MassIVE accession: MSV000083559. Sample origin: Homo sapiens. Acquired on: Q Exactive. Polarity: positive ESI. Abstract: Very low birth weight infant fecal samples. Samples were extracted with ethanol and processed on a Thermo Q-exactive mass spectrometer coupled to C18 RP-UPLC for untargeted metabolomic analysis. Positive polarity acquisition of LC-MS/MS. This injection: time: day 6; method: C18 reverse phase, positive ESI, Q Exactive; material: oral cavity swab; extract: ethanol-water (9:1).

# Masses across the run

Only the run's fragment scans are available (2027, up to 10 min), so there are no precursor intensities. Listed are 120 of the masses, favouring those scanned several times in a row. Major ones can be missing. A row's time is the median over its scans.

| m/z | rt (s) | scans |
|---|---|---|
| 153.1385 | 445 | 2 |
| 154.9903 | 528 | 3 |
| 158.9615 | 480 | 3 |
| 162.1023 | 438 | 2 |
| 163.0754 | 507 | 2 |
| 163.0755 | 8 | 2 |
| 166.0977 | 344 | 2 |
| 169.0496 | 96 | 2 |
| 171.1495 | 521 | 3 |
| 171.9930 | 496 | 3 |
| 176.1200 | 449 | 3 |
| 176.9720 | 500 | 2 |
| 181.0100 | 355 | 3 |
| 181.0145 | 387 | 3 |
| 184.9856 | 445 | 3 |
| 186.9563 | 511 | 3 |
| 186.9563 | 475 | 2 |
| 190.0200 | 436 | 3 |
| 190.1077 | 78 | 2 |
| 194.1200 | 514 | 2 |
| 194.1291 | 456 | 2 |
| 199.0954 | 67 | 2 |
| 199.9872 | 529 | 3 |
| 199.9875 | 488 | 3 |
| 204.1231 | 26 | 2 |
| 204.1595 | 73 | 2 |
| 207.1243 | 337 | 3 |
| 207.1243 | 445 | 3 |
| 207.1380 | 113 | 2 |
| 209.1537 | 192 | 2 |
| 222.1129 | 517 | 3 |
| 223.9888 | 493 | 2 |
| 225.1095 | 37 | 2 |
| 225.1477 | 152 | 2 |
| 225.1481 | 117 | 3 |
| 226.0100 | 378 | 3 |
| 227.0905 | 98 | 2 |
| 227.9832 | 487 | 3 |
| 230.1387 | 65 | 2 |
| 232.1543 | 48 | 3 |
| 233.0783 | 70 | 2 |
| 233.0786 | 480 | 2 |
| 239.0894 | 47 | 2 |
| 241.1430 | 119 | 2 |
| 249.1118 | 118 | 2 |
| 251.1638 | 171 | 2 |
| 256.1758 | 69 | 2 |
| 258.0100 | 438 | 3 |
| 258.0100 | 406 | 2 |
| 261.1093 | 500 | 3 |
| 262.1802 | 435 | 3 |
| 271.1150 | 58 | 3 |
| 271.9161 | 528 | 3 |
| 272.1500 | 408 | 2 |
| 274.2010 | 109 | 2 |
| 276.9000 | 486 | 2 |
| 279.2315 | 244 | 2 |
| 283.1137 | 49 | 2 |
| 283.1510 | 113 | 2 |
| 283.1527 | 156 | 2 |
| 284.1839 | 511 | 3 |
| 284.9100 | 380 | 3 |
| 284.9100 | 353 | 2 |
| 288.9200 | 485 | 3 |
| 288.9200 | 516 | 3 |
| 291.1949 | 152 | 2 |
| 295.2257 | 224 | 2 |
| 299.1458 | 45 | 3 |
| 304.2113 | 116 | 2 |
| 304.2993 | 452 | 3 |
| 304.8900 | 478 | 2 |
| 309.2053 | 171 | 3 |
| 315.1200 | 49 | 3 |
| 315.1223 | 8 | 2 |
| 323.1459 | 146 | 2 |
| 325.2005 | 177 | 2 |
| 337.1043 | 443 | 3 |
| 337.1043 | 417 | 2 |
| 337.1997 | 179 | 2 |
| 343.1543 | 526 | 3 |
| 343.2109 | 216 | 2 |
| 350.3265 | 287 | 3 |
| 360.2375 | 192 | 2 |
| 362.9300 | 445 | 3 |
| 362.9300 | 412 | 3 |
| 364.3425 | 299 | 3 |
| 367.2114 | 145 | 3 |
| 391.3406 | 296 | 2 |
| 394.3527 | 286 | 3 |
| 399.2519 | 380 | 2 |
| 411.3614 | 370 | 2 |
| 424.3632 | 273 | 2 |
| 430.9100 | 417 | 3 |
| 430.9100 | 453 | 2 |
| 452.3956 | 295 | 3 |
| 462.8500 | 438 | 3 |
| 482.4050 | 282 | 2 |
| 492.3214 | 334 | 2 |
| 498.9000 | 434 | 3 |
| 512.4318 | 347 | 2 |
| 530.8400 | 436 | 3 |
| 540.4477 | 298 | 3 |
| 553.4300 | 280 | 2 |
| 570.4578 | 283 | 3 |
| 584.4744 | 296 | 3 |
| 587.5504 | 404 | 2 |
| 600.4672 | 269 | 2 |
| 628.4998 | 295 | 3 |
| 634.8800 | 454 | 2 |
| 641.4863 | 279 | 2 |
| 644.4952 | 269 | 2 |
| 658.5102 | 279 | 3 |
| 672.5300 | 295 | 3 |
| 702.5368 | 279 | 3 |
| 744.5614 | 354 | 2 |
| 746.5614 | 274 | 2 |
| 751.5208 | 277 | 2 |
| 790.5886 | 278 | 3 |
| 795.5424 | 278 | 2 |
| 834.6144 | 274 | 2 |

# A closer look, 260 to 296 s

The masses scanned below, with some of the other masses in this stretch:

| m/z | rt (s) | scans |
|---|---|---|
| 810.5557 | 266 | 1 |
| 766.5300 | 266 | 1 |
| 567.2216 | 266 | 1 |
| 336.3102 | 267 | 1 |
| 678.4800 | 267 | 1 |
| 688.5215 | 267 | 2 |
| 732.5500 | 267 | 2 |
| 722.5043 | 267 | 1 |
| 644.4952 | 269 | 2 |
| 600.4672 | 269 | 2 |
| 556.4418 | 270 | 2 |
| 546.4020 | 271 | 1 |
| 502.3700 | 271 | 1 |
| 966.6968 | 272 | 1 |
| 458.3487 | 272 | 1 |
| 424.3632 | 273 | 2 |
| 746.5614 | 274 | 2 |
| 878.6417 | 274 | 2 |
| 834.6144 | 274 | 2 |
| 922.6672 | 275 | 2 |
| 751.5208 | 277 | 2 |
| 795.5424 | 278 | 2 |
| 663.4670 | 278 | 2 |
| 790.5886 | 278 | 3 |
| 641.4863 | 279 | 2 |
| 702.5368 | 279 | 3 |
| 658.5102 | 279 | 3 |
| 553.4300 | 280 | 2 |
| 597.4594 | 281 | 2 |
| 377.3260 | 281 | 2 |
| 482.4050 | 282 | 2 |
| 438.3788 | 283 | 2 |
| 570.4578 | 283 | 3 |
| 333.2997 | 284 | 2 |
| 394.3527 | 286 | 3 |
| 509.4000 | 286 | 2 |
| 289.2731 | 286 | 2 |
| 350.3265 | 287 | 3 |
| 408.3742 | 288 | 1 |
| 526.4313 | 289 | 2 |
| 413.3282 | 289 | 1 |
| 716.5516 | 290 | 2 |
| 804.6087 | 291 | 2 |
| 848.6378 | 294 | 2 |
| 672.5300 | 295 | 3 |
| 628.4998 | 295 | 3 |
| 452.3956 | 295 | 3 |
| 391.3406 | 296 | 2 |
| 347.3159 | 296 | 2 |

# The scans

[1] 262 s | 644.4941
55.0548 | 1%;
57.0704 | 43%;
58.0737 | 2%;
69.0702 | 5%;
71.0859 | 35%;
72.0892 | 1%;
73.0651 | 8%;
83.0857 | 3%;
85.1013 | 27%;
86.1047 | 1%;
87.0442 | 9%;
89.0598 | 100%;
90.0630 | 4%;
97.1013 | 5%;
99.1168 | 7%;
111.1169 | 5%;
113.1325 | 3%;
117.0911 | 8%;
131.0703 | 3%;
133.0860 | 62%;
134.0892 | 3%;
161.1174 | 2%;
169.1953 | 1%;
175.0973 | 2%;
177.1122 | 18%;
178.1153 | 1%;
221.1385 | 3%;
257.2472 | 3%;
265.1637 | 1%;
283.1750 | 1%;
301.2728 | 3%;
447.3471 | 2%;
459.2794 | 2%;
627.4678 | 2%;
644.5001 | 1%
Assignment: Tentatively CCCCCCCCCCCCOCCOCCOCCOCCOCCOCCOCCOCCOCCOCCO or a related isomer (C32H66O11, [M+NH4]+). (p = 0.54). Class: Organooxygen compounds.
Assigned peaks:
- 57.0704 C4H9+
- 69.0702 C5H9+
- 71.0859 C5H11+
- 73.0651 C4H9O+
- 85.1013 C6H13+
- 87.0442 C4H7O2+
- 89.0598 C4H9O2+
- 97.1013 C7H13+
- 99.1168 C7H15+
- 111.1169 C8H15+
- 117.0911 C6H13O2+
- 133.0860 C6H13O3+
- 177.1122 C8H17O4+
- 644.5001 C32H70NO11+ precursor

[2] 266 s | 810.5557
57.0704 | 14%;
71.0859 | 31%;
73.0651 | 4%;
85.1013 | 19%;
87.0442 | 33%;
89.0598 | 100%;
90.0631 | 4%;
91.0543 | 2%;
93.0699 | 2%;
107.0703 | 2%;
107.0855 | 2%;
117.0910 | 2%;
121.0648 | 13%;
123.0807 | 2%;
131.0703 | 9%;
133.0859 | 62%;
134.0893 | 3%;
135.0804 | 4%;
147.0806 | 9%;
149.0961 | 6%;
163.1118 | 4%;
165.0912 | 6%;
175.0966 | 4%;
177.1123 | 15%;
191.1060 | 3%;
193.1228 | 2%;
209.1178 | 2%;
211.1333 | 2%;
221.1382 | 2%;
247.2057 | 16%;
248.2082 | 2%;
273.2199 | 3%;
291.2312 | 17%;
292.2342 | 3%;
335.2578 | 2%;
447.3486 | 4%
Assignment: Tentatively CCCCCCCCCc1ccc(OCCOCCOCCOCCOCCOCCOCCOCCOCCOCCOCCOCCOCCO)cc1 or a related isomer (C41H76O14, [M+NH4]+). (p = 0.52).
Structure candidates for C41H76O14 [M+NH4]+, most likely first:
- CCCCCCCCCc1ccc(OCCOCCOCCOCCOCCOCCOCCOCCOCCOCCOCCOCCOCCO)cc1: 0.23
- CCCCCCC(C)(C)c1ccc(OCCOCCOCCOCCOCCOCCOCCOCCOCCOCCOCCOCCOCCO)cc1: 0.05
- CCC(C)CCC(CC)c1ccc(OCCOCCOCCOCCOCCOCCOCCOCCOCCOCCOCCOCCOCCO)cc1: 0.05
- CCCCCC(C)(CC)c1ccc(OCCOCCOCCOCCOCCOCCOCCOCCOCCOCCOCCOCCOCCO)cc1: 0.03
- none of these: 0.64
Assigned peaks:
- 57.0704 C4H9+
- 71.0859 C5H11+
- 85.1013 C6H13+
- 87.0442 C4H7O2+
- 89.0598 C4H9O2+
- 121.0648 C8H9O+
- 131.0703 C6H11O3+
- 133.0859 C6H13O3+
- 147.0806 C10H11O+
- 149.0961 C10H13O+
- 163.1118 C11H15O+
- 165.0912 C10H13O2+
- 175.0966 C8H15O4+
- 177.1123 C8H17O4+
- 247.2057 C17H27O+
- 291.2312 C19H31O2+

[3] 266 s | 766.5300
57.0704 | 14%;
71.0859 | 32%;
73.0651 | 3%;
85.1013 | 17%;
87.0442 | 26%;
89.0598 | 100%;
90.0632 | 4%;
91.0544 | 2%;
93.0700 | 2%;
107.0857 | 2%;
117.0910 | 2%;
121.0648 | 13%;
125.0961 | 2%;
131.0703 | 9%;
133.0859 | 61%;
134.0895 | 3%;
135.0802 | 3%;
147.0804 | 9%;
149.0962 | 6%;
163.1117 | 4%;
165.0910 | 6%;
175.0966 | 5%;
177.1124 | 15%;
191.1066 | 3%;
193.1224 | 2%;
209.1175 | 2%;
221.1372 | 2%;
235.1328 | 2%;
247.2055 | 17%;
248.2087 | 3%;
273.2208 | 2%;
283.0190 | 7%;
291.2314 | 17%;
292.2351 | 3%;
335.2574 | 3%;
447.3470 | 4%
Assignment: Tentatively CCCCCCCCCc1ccc(OCCOCCOCCOCCOCCOCCOCCOCCOCCOCCOCCOCCO)cc1 or a related isomer (C39H72O13, [M+NH4]+). (p = 0.52).
Structure candidates for C39H72O13 [M+NH4]+, most likely first:
- CCCCCCCCCc1ccc(OCCOCCOCCOCCOCCOCCOCCOCCOCCOCCOCCOCCO)cc1: 0.33
- CCCCCCC(C)(C)c1ccc(OCCOCCOCCOCCOCCOCCOCCOCCOCCOCCOCCOCCO)cc1: 0.04
- none of these: 0.63
Assigned peaks:
- 57.0704 C4H9+
- 71.0859 C5H11+
- 85.1013 C6H13+
- 87.0442 C4H7O2+
- 89.0598 C4H9O2+
- 121.0648 C8H9O+
- 131.0703 C6H11O3+
- 133.0859 C6H13O3+
- 147.0804 C10H11O+
- 149.0962 C10H13O+
- 165.0910 C10H13O2+
- 175.0966 C8H15O4+
- 177.1124 C8H17O4+
- 247.2055 C17H27O+
- 291.2314 C19H31O2+

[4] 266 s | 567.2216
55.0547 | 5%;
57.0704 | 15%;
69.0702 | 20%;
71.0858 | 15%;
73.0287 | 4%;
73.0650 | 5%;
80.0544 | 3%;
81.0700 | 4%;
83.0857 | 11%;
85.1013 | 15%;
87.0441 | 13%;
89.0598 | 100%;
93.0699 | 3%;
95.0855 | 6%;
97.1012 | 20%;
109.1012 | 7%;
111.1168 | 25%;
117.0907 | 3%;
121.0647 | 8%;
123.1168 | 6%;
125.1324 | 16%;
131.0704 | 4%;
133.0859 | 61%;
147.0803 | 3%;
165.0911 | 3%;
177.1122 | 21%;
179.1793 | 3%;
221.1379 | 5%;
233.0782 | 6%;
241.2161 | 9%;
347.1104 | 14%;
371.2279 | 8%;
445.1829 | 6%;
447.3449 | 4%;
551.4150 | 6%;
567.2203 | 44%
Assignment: Likely formula C29H36O10 ([M+Na]+, ion C29H36NaO10+). (p = 0.75).
Structure candidates for C29H36O10 [M+Na]+, most likely first:
- 10-Deacetylbaccatin III, CC(=O)OC12COC1CC(O)C1(C)C(=O)C(O)C3=C(C)C(O)CC(O)(C(OC(=O)c4ccccc4)C21)C3(C)C: 0.15
- none of these: 0.85
Assigned peaks:
- 55.0547 C4H7+
- 57.0704 C4H9+
- 69.0702 C5H9+
- 71.0858 C5H11+
- 73.0650 C4H9O+
- 81.0700 C6H9+
- 83.0857 C6H11+
- 85.1013 C6H13+
- 87.0441 C4H7O2+
- 89.0598 C4H9O2+
- 95.0855 C7H11+
- 97.1012 C7H13+
- 109.1012 C8H13+
- 111.1168 C8H15+
- 121.0647 C8H9O+
- 123.1168 C9H15+
- 125.1324 C9H17+
- 133.0859 C6H13O3+
- 177.1122 C8H17O4+
- 221.1379 C10H21O5+
- 233.0782 C11H14NaO4+
- 241.2161 C15H29O2+
- 567.2203 C29H36NaO10+ precursor

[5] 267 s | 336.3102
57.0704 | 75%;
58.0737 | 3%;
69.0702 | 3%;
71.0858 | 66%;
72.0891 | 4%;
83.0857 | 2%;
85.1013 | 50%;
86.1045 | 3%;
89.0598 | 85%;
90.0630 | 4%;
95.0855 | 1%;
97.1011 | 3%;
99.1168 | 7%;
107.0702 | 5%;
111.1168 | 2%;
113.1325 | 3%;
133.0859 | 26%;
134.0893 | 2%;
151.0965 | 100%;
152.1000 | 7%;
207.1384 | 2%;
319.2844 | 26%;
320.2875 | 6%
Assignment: Likely Triethylene Glycol Monododecyl Ether, CCCCCCCCCCCCOCCOCCOCCO or a close isomer (C18H38O4, [M+NH4]+). (p = 0.79). Class: Organooxygen compounds.
Assigned peaks:
- 57.0704 C4H9+
- 71.0858 C5H11+
- 85.1013 C6H13+
- 99.1168 C7H15+
- 107.0702 C4H11O3+
- 151.0965 C6H15O4+
- 319.2844 C18H39O4+

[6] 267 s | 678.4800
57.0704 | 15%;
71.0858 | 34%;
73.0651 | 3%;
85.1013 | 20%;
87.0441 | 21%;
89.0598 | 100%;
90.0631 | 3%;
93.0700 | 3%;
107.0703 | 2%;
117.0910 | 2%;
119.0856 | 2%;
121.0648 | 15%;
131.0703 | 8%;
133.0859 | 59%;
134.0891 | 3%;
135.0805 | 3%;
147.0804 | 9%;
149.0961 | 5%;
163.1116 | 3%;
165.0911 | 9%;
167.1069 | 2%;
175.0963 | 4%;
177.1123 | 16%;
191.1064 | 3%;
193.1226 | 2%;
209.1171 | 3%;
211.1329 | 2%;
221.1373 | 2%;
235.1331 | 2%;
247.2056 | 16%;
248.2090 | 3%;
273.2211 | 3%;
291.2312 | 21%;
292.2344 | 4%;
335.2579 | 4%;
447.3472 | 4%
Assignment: Tentatively CCCCCCCCCc1ccc(OCCOCCOCCOCCOCCOCCOCCOCCOCCOCCO)cc1 or a related isomer (C35H64O11, [M+NH4]+). (p = 0.52).
Structure candidates for C35H64O11 [M+NH4]+, most likely first:
- CCCCCCCCCc1ccc(OCCOCCOCCOCCOCCOCCOCCOCCOCCOCCO)cc1: 0.18
- CCCCCCC(C)(C)c1ccc(OCCOCCOCCOCCOCCOCCOCCOCCOCCOCCO)cc1: 0.14
- CC(C)CC(C)CC(C)c1ccc(OCCOCCOCCOCCOCCOCCOCCOCCOCCOCCO)cc1: 0.06
- none of these: 0.62
Assigned peaks:
- 57.0704 C4H9+
- 71.0858 C5H11+
- 85.1013 C6H13+
- 87.0441 C4H7O2+
- 89.0598 C4H9O2+
- 121.0648 C8H9O+
- 131.0703 C6H11O3+
- 133.0859 C6H13O3+
- 147.0804 C10H11O+
- 149.0961 C10H13O+
- 165.0911 C10H13O2+
- 175.0963 C8H15O4+
- 177.1123 C8H17O4+
- 247.2056 C17H27O+
- 291.2312 C19H31O2+

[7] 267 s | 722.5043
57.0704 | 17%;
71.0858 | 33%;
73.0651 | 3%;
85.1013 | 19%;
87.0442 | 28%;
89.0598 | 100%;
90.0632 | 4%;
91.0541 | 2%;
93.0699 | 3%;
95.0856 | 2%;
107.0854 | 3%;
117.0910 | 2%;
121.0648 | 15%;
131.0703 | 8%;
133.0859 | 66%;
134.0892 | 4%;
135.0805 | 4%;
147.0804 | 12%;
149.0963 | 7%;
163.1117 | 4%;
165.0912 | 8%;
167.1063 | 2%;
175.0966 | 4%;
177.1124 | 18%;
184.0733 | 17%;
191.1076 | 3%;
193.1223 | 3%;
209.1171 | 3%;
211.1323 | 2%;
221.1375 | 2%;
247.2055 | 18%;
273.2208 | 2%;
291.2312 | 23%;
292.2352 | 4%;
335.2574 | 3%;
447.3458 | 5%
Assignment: Tentatively CCCCCCCCCc1ccc(OCCOCCOCCOCCOCCOCCOCCOCCOCCOCCOCCO)cc1 or a related isomer (C37H68O12, [M+NH4]+). (p = 0.52).
Structure candidates for C37H68O12 [M+NH4]+, most likely first:
- CCCCCCCCCc1ccc(OCCOCCOCCOCCOCCOCCOCCOCCOCCOCCOCCO)cc1: 0.37
- CCCCCCC(C)(C)c1ccc(OCCOCCOCCOCCOCCOCCOCCOCCOCCOCCOCCO)cc1: 0.11
- CCC(C)CCC(CC)c1ccc(OCCOCCOCCOCCOCCOCCOCCOCCOCCOCCOCCO)cc1: 0.06
- none of these: 0.46
Assigned peaks:
- 57.0704 C4H9+
- 71.0858 C5H11+
- 85.1013 C6H13+
- 87.0442 C4H7O2+
- 89.0598 C4H9O2+
- 121.0648 C8H9O+
- 131.0703 C6H11O3+
- 133.0859 C6H13O3+
- 135.0805 C9H11O+
- 147.0804 C10H11O+
- 149.0963 C10H13O+
- 163.1117 C11H15O+
- 165.0912 C10H13O2+
- 177.1124 C8H17O4+
- 247.2055 C17H27O+
- 291.2312 C19H31O2+

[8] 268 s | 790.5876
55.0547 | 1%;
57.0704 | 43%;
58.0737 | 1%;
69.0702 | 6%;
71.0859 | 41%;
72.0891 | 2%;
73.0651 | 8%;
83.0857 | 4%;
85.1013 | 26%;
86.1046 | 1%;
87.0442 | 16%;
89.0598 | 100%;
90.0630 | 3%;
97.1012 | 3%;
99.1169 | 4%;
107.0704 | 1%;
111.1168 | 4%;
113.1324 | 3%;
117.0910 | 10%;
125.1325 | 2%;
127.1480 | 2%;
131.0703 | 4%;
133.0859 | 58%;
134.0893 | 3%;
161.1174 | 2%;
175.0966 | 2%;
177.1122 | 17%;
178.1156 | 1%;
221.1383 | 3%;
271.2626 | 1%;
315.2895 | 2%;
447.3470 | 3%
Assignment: Likely formula C39H80O14 ([M+NH4]+, ion C39H84NO14+). (p = 0.90).
Structure candidates for C39H80O14 [M+NH4]+, most likely first:
- CCCCCCCCCCCCCOCCOCCOCCOCCOCCOCCOCCOCCOCCOCCOCCOCCOCCO: 0.26
- CC(C)CCCCCCCCCCOCCOCCOCCOCCOCCOCCOCCOCCOCCOCCOCCOCCOCCO: 0.05
- none of these: 0.69
Assigned peaks:
- 57.0704 C4H9+
- 69.0702 C5H9+
- 71.0859 C5H11+
- 73.0651 C4H9O+
- 85.1013 C6H13+
- 87.0442 C4H7O2+
- 89.0598 C4H9O2+
- 117.0910 C6H13O2+
- 131.0703 C6H11O3+
- 133.0859 C6H13O3+
- 177.1122 C8H17O4+

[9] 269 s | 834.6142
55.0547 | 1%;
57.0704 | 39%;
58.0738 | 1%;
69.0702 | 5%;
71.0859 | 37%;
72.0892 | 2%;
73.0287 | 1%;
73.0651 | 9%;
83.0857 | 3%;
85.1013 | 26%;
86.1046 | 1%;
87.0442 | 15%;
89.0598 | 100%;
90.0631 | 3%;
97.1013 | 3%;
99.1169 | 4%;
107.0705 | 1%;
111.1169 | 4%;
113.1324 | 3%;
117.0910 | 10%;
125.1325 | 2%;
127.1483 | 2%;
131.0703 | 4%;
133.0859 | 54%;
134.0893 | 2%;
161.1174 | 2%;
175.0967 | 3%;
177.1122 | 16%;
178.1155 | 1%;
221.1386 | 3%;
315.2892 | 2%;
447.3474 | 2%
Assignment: Likely formula C41H84O15 ([M+NH4]+, ion C41H88NO15+). (p = 0.83). Class: Organooxygen compounds.
Structure candidates for C41H84O15 [M+NH4]+, most likely first:
- CCCCCCCCCCCCCOCCOCCOCCOCCOCCOCCOCCOCCOCCOCCOCCOCCOCCOCCO: 0.28
- CC(C)CCCCCCCCCCOCCOCCOCCOCCOCCOCCOCCOCCOCCOCCOCCOCCOCCOCCO: 0.06
- none of these: 0.66
Assigned peaks:
- 57.0704 C4H9+
- 69.0702 C5H9+
- 71.0859 C5H11+
- 73.0651 C4H9O+
- 85.1013 C6H13+
- 87.0442 C4H7O2+
- 89.0598 C4H9O2+
- 99.1169 C7H15+
- 111.1169 C8H15+
- 117.0910 C6H13O2+
- 131.0703 C6H11O3+
- 133.0859 C6H13O3+
- 177.1122 C8H17O4+

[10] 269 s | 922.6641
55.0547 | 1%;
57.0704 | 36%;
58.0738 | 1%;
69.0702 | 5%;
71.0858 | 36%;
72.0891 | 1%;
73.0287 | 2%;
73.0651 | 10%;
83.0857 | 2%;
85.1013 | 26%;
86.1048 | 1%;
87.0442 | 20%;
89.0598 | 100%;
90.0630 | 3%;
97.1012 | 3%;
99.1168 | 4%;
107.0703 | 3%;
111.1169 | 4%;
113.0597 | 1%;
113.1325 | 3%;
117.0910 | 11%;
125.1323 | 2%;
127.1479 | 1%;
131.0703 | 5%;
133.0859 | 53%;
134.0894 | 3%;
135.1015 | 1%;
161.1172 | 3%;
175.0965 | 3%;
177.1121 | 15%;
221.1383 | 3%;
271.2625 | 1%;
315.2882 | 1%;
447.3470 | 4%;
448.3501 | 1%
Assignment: Tentatively CCCCCCCCCCCCCOCCOCCOCCOCCOCCOCCOCCOCCOCCOCCOCCOCCOCCOCCOCCOCCO or a related isomer (C45H92O17, [M+NH4]+). (p = 0.51).
Structure candidates for C45H92O17 [M+NH4]+, most likely first:
- CCCCCCCCCCCCCOCCOCCOCCOCCOCCOCCOCCOCCOCCOCCOCCOCCOCCOCCOCCOCCO: 0.33
- CC(C)CCCCCCCCCCOCCOCCOCCOCCOCCOCCOCCOCCOCCOCCOCCOCCOCCOCCOCCOCCO: 0.09
- none of these: 0.58
Assigned peaks:
- 57.0704 C4H9+
- 69.0702 C5H9+
- 71.0858 C5H11+
- 73.0651 C4H9O+
- 85.1013 C6H13+
- 87.0442 C4H7O2+
- 89.0598 C4H9O2+
- 99.1168 C7H15+
- 111.1169 C8H15+
- 117.0910 C6H13O2+
- 131.0703 C6H11O3+
- 133.0859 C6H13O3+
- 177.1121 C8H17O4+

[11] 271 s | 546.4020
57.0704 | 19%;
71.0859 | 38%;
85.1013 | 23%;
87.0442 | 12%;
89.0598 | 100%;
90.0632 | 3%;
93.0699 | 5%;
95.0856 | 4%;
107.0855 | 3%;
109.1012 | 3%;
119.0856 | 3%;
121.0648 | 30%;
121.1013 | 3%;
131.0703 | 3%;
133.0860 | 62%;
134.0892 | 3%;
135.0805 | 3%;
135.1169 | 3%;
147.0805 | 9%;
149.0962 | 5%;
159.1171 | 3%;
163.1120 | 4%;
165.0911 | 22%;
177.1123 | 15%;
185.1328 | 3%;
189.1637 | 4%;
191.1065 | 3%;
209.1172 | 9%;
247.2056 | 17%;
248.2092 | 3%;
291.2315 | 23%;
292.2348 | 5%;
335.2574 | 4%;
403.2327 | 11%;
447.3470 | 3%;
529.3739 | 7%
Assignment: [M+NH4]+ of C29H52O8; best candidate, uncertain: CCCCCCCCCc1ccc(OCCOCCOCCOCCOCCOCCOCCO)cc1. (p = 0.54). Class: Phenol ethers.
Structure candidates for C29H52O8 [M+NH4]+, most likely first:
- CCCCCCCCCc1ccc(OCCOCCOCCOCCOCCOCCOCCO)cc1: 0.54
- CCCCCCC(C)(C)c1ccc(OCCOCCOCCOCCOCCOCCOCCO)cc1: 0.09
- CCC(C)CCC(CC)c1ccc(OCCOCCOCCOCCOCCOCCOCCO)cc1: 0.04
- none of these: 0.33
Assigned peaks:
- 57.0704 C4H9+
- 71.0859 C5H11+
- 85.1013 C6H13+
- 87.0442 C4H7O2+
- 93.0699 C7H9+
- 95.0856 C7H11+
- 121.0648 C8H9O+
- 147.0805 C10H11O+
- 149.0962 C10H13O+
- 165.0911 C10H13O2+
- 189.1637 C14H21+
- 209.1172 C12H17O3+
- 247.2056 C17H27O+
- 291.2315 C19H31O2+
- 403.2327 C20H35O8+
- 529.3739 C29H53O8+

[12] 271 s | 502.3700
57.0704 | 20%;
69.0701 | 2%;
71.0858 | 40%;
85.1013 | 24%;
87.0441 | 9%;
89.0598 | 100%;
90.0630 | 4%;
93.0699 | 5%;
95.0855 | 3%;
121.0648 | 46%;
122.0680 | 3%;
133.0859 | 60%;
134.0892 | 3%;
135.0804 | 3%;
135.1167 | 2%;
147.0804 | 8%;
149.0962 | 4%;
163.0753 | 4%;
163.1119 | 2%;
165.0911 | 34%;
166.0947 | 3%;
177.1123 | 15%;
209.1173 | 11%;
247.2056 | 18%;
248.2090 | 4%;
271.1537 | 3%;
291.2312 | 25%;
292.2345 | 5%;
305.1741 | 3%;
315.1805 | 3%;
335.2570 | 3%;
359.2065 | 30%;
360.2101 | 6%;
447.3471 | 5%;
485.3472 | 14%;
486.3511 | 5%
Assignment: Likely formula C27H48O7 ([M+NH4]+, ion C27H52NO7+). (p = 0.97). Class: Benzene and substituted derivatives.
Structure candidates for C27H48O7 [M+NH4]+, most likely first:
- CCCCCCC(C)(C)c1ccc(OCCOCCOCCOCCOCCOCCO)cc1: 0.21
- CCCCCCCCCc1ccc(OCCOCCOCCOCCOCCOCCO)cc1: 0.14
- none of these: 0.65
Assigned peaks:
- 57.0704 C4H9+
- 71.0858 C5H11+
- 85.1013 C6H13+
- 87.0441 C4H7O2+
- 93.0699 C7H9+
- 121.0648 C8H9O+
- 147.0804 C10H11O+
- 149.0962 C10H13O+
- 163.0753 C10H11O2+
- 165.0911 C10H13O2+
- 209.1173 C12H17O3+
- 247.2056 C17H27O+
- 359.2065 C18H31O7+
- 485.3472 C27H49O7+

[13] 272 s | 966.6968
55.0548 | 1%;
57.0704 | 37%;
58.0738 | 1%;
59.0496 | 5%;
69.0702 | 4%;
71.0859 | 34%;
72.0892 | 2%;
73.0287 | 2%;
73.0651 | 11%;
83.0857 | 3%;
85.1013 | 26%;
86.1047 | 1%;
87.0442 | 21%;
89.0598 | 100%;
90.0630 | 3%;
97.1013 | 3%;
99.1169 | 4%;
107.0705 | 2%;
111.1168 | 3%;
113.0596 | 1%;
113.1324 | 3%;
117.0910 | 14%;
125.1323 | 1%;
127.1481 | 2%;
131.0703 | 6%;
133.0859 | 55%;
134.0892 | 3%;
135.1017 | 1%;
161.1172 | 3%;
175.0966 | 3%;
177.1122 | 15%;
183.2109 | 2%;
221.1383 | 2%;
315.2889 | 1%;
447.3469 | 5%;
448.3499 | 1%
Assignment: Tentatively CCCCCCCCCCCCCOCCOCCOCCOCCOCCOCCOCCOCCOCCOCCOCCOCCOCCOCCOCCOCCOCCO or a related isomer (C47H96O18, [M+NH4]+). (p = 0.51).
Structure candidates for C47H96O18 [M+NH4]+, most likely first:
- CCCCCCCCCCCCCOCCOCCOCCOCCOCCOCCOCCOCCOCCOCCOCCOCCOCCOCCOCCOCCOCCO: 0.28
- CC(C)CCCCCCCCCCOCCOCCOCCOCCOCCOCCOCCOCCOCCOCCOCCOCCOCCOCCOCCOCCOCCO: 0.15
- none of these: 0.57
Assigned peaks:
- 57.0704 C4H9+
- 59.0496 C3H7O+
- 69.0702 C5H9+
- 71.0859 C5H11+
- 73.0651 C4H9O+
- 85.1013 C6H13+
- 87.0442 C4H7O2+
- 89.0598 C4H9O2+
- 117.0910 C6H13O2+
- 131.0703 C6H11O3+
- 133.0859 C6H13O3+
- 177.1122 C8H17O4+
- 447.3469 C28H47O4+

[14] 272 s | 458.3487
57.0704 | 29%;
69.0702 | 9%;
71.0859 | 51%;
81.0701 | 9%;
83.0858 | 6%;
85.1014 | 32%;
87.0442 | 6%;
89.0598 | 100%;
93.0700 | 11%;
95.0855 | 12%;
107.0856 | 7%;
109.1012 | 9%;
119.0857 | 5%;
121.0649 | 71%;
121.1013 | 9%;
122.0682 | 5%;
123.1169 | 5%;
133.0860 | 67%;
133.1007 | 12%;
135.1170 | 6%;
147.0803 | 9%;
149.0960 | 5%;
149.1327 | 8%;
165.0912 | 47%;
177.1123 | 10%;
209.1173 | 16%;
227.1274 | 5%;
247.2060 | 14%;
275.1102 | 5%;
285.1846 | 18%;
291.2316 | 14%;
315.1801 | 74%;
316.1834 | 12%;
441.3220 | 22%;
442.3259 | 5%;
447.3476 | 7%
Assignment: Likely formula C25H44O6 ([M+NH4]+, ion C25H48NO6+). (p = 0.95). Class: Benzene and substituted derivatives.
Structure candidates for C25H44O6 [M+NH4]+, most likely first:
- CCCCCCC(C)(C)c1ccc(OCCOCCOCCOCCOCCO)cc1: 0.28
- CCCCCCCCCc1ccc(OCCOCCOCCOCCOCCO)cc1: 0.14
- none of these: 0.58
Assigned peaks:
- 57.0704 C4H9+
- 69.0702 C5H9+
- 71.0859 C5H11+
- 81.0701 C6H9+
- 83.0858 C6H11+
- 85.1014 C6H13+
- 87.0442 C4H7O2+
- 93.0700 C7H9+
- 95.0855 C7H11+
- 107.0856 C8H11+
- 109.1012 C8H13+
- 119.0857 C9H11+
- 121.0649 C8H9O+
- 121.1013 C9H13+
- 123.1169 C9H15+
- 133.1007 C10H13+
- 135.1170 C10H15+
- 147.0803 C10H11O+
- 149.0960 C10H13O+
- 149.1327 C11H17+
- 165.0912 C10H13O2+
- 209.1173 C12H17O3+
- 227.1274 C12H19O4+
- 247.2060 C17H27O+
- 315.1801 C16H27O6+
- 441.3220 C25H45O6+

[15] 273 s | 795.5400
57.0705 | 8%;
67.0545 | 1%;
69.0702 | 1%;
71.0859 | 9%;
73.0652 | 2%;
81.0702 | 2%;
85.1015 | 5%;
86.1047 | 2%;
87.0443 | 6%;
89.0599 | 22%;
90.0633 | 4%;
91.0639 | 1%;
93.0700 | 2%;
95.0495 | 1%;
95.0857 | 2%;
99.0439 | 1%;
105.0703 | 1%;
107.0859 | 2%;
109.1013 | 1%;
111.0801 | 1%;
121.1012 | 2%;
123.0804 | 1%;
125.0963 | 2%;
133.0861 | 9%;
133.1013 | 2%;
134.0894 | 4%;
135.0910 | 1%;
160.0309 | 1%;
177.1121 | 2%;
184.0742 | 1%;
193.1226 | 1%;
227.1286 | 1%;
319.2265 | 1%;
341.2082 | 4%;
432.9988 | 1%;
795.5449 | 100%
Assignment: Elutes with scan 8, and together they fit one molecule, C39H80O14, as [M+NH4]+ there and [M+Na]+ here. The ion is then C39H80NaO14+.
Assigned peaks:
- 57.0705 C4H9+
- 67.0545 C5H7+
- 69.0702 C5H9+
- 71.0859 C5H11+
- 73.0652 C4H9O+
- 81.0702 C6H9+
- 85.1015 C6H13+
- 87.0443 C4H7O2+
- 89.0599 C4H9O2+
- 93.0700 C7H9+
- 95.0495 C6H7O+
- 95.0857 C7H11+
- 99.0439 C5H7O2+
- 105.0703 C8H9+
- 107.0859 C8H11+
- 109.1013 C8H13+
- 111.0801 C7H11O+
- 121.1012 C9H13+
- 123.0804 C8H11O+
- 125.0963 C8H13O+
- 133.0861 C6H13O3+
- 133.1013 C10H13+
- 177.1121 C8H17O4+
- 193.1226 C12H17O2+
- 227.1286 C12H19O4+
- 795.5449 C39H80NaO14+ precursor

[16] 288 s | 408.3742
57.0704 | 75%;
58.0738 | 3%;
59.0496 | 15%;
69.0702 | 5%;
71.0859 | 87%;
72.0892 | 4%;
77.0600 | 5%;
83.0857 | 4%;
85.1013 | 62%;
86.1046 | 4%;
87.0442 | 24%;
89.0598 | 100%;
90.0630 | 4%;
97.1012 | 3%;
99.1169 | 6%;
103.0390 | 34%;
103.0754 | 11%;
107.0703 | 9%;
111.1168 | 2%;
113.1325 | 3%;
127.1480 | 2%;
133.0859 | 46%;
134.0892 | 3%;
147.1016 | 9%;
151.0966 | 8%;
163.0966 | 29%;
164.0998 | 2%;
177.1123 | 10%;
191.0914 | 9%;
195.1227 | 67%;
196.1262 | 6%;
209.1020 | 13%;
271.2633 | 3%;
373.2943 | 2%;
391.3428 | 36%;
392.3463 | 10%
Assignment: By mass alone: 107.0703 C4H11O3+, 103.0390 C4H7O3+, 99.1169 C7H15+, 89.0598 C4H9O2+, 87.0442 C4H7O2+, 85.1013 C6H13+, 77.0600 C3H9O2+, 71.0859 C5H11+, 59.0496 C3H7O+, 57.0704 C4H9+. Often a marker: 89.0598 (polyethylene glycol unit); isomers are possible.

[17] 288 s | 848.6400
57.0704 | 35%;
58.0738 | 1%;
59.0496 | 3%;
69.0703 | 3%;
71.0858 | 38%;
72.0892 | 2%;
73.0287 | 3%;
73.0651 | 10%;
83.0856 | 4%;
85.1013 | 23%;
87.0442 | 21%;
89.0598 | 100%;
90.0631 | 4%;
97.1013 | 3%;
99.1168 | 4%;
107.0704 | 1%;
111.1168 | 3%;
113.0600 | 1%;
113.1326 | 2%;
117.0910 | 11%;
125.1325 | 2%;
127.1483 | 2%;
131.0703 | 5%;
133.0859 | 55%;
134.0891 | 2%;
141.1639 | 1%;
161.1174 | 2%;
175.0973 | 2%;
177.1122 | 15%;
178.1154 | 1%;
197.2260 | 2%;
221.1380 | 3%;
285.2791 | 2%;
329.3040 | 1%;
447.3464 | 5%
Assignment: By mass alone: 89.0598 C4H9O2+, 87.0442 C4H7O2+, 85.1013 C6H13+, 71.0858 C5H11+, 57.0704 C4H9+. Often a marker: 89.0598 (polyethylene glycol unit); isomers are possible.

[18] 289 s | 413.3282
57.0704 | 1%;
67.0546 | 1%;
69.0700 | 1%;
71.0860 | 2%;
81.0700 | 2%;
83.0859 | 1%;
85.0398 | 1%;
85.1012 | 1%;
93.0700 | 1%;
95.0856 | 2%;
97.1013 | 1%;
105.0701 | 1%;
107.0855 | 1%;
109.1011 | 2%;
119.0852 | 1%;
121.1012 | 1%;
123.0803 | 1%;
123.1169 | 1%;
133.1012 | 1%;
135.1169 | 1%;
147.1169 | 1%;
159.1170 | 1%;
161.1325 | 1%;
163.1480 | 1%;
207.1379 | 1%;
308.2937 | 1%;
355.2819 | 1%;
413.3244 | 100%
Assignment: Tentative composition C24H45O5+. A better scan would help confirm this. (p = 0.89).
Assigned peaks:
- 57.0704 C4H9+
- 67.0546 C5H7+
- 69.0700 C5H9+
- 71.0860 C5H11+
- 81.0700 C6H9+
- 83.0859 C6H11+
- 85.1012 C6H13+
- 93.0700 C7H9+
- 95.0856 C7H11+
- 97.1013 C7H13+
- 105.0701 C8H9+
- 107.0855 C8H11+
- 109.1011 C8H13+
- 119.0852 C9H11+
- 121.1012 C9H13+
- 123.0803 C8H11O+
- 123.1169 C9H15+
- 133.1012 C10H13+
- 135.1169 C10H15+
- 147.1169 C11H15+
- 159.1170 C12H15+
- 161.1325 C12H17+
- 163.1480 C12H19+
- 207.1379 C13H19O2+
- 355.2819 C21H39O4+
- 413.3244 C24H45O5+ precursor

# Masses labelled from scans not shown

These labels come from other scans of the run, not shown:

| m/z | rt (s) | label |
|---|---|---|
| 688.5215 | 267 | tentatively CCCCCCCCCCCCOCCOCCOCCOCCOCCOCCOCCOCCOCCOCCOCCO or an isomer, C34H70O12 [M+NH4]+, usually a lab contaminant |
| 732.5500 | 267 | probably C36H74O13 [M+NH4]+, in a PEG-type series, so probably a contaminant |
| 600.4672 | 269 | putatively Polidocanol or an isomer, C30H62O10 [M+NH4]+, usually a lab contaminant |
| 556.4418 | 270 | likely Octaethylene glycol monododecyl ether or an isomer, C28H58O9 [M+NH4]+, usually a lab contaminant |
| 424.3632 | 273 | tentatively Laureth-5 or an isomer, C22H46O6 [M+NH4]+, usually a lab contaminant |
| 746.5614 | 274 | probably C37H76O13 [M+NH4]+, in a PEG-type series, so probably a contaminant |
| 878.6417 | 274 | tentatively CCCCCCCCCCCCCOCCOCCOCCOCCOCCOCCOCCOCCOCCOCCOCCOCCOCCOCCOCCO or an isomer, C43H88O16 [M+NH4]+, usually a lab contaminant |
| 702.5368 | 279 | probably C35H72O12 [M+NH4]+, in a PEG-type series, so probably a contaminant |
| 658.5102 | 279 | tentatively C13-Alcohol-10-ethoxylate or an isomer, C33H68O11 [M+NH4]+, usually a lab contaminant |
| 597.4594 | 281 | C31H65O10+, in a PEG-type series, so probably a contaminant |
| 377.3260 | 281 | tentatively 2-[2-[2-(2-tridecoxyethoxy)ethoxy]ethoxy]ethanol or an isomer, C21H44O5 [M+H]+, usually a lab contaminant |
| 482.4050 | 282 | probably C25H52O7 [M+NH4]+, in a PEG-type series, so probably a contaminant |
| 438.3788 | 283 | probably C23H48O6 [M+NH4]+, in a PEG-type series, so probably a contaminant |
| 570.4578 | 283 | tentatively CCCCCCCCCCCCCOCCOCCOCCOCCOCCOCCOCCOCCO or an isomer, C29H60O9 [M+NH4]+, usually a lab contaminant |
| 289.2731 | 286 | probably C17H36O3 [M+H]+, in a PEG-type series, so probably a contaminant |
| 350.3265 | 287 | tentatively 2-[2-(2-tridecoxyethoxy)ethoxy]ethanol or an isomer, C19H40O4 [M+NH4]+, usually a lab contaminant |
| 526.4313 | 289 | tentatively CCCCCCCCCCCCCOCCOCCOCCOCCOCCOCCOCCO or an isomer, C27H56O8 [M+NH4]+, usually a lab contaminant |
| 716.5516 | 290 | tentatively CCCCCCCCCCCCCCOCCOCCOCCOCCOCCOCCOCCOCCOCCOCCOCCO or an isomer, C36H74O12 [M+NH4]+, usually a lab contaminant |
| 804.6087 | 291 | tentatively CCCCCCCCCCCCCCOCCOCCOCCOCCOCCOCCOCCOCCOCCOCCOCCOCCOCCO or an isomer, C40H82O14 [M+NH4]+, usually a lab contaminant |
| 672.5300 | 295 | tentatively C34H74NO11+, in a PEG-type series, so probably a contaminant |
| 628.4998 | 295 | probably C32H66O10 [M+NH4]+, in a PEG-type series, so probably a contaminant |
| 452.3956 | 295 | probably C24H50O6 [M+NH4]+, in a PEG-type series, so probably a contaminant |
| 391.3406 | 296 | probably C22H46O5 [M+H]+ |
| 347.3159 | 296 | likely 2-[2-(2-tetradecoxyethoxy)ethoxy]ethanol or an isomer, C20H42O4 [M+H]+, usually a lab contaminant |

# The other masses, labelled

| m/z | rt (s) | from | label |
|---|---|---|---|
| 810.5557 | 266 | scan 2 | tentatively CCCCCCCCCc1ccc(OCCOCCOCCOCCOCCOCCOCCOCCOCCOCCOCCOCCOCCO)cc1 or an isomer, C41H76O14 [M+NH4]+, usually a lab contaminant |
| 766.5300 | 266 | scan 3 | tentatively CCCCCCCCCc1ccc(OCCOCCOCCOCCOCCOCCOCCOCCOCCOCCOCCOCCO)cc1 or an isomer, C39H72O13 [M+NH4]+, usually a lab contaminant |
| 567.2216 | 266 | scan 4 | probably C29H36O10 [M+Na]+ |
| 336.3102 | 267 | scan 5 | likely Triethylene Glycol Monododecyl Ether or an isomer, C18H38O4 [M+NH4]+, usually a lab contaminant |
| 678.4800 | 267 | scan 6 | tentatively CCCCCCCCCc1ccc(OCCOCCOCCOCCOCCOCCOCCOCCOCCOCCO)cc1 or an isomer, C35H64O11 [M+NH4]+, usually a lab contaminant |
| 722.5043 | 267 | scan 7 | tentatively CCCCCCCCCc1ccc(OCCOCCOCCOCCOCCOCCOCCOCCOCCOCCOCCO)cc1 or an isomer, C37H68O12 [M+NH4]+, usually a lab contaminant |
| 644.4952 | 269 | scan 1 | tentatively CCCCCCCCCCCCOCCOCCOCCOCCOCCOCCOCCOCCOCCOCCO or an isomer, C32H66O11 [M+NH4]+, usually a lab contaminant |
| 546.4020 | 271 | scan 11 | tentatively CCCCCCCCCc1ccc(OCCOCCOCCOCCOCCOCCOCCO)cc1, C29H52O8 [M+NH4]+, usually a lab contaminant |
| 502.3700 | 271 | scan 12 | probably C27H48O7 [M+NH4]+ |
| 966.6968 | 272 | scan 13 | tentatively CCCCCCCCCCCCCOCCOCCOCCOCCOCCOCCOCCOCCOCCOCCOCCOCCOCCOCCOCCOCCOCCO or an isomer, C47H96O18 [M+NH4]+, usually a lab contaminant |
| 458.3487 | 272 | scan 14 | probably C25H44O6 [M+NH4]+ |
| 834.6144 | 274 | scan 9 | probably C41H84O15 [M+NH4]+, in a PEG-type series, so probably a contaminant |
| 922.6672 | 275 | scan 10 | tentatively CCCCCCCCCCCCCOCCOCCOCCOCCOCCOCCOCCOCCOCCOCCOCCOCCOCCOCCOCCOCCO or an isomer, C45H92O17 [M+NH4]+, usually a lab contaminant |
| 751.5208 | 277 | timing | probably [M+Na]+ of the molecule that gives 746.5614 (C37H76O13), in a PEG-type series, so probably a contaminant |
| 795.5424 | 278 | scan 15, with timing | probably [M+Na]+ of the molecule that gives 790.5886 (C39H80O14), in a PEG-type series, so probably a contaminant |
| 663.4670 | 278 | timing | probably [M+Na]+ of the molecule that gives 658.5102 (tentatively C13-Alcohol-10-ethoxylate or an isomer), usually a lab contaminant |
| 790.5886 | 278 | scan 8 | probably C39H80O14 [M+NH4]+, in a PEG-type series, so probably a contaminant |
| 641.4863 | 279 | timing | probably [M+H]+ of the molecule that gives 658.5102 (tentatively C13-Alcohol-10-ethoxylate or an isomer), usually a lab contaminant |
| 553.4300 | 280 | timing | probably [M+H]+ of the molecule that gives 570.4578 (tentatively CCCCCCCCCCCCCOCCOCCOCCOCCOCCOCCOCCOCCO or an isomer), usually a lab contaminant |
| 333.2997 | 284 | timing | probably [M+H]+ of the molecule that gives 350.3265 (tentatively 2-[2-(2-tridecoxyethoxy)ethoxy]ethanol or an isomer), usually a lab contaminant |
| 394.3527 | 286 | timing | probably [M+NH4]+ of the molecule that gives 377.3260 (C21H44O5), usually a lab contaminant |
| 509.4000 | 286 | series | probably an ethoxylated polymer, in a series with steps of C2H4O |
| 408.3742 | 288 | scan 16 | no label |
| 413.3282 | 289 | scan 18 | tentatively C24H45O5+ |
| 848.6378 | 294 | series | probably an ethoxylated polymer, in a series with steps of C2H4O |

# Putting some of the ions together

- At 274 s, 2 masses probably come from one molecule, C37H76O13, in a PEG-type series, so probably a contaminant: 746.5614 [M+NH4]+ and 751.5208 [M+Na]+.
- At 278 s, 2 masses probably come from one molecule, C39H80O14, in a PEG-type series, so probably a contaminant: 790.5886 [M+NH4]+ and 795.5424 [M+Na]+.
- At 279 s, 3 masses probably come from one molecule, tentatively C13-Alcohol-10-ethoxylate or an isomer (C33H68O11), usually a lab contaminant: 658.5102 [M+NH4]+, 641.4863 [M+H]+ and 663.4670 [M+Na]+.
- At 281 s, 2 masses probably come from one molecule, tentatively 2-[2-[2-(2-tridecoxyethoxy)ethoxy]ethoxy]ethanol or an isomer (C21H44O5), usually a lab contaminant: 377.3260 [M+H]+ and 394.3527 [M+NH4]+.
- At 283 s, 2 masses probably come from one molecule, tentatively CCCCCCCCCCCCCOCCOCCOCCOCCOCCOCCOCCOCCO or an isomer (C29H60O9), usually a lab contaminant: 570.4578 [M+NH4]+ and 553.4300 [M+H]+.
- At 287 s, 2 masses probably come from one molecule, tentatively 2-[2-(2-tridecoxyethoxy)ethoxy]ethanol or an isomer (C19H40O4), usually a lab contaminant: 350.3265 [M+NH4]+ and 333.2997 [M+H]+.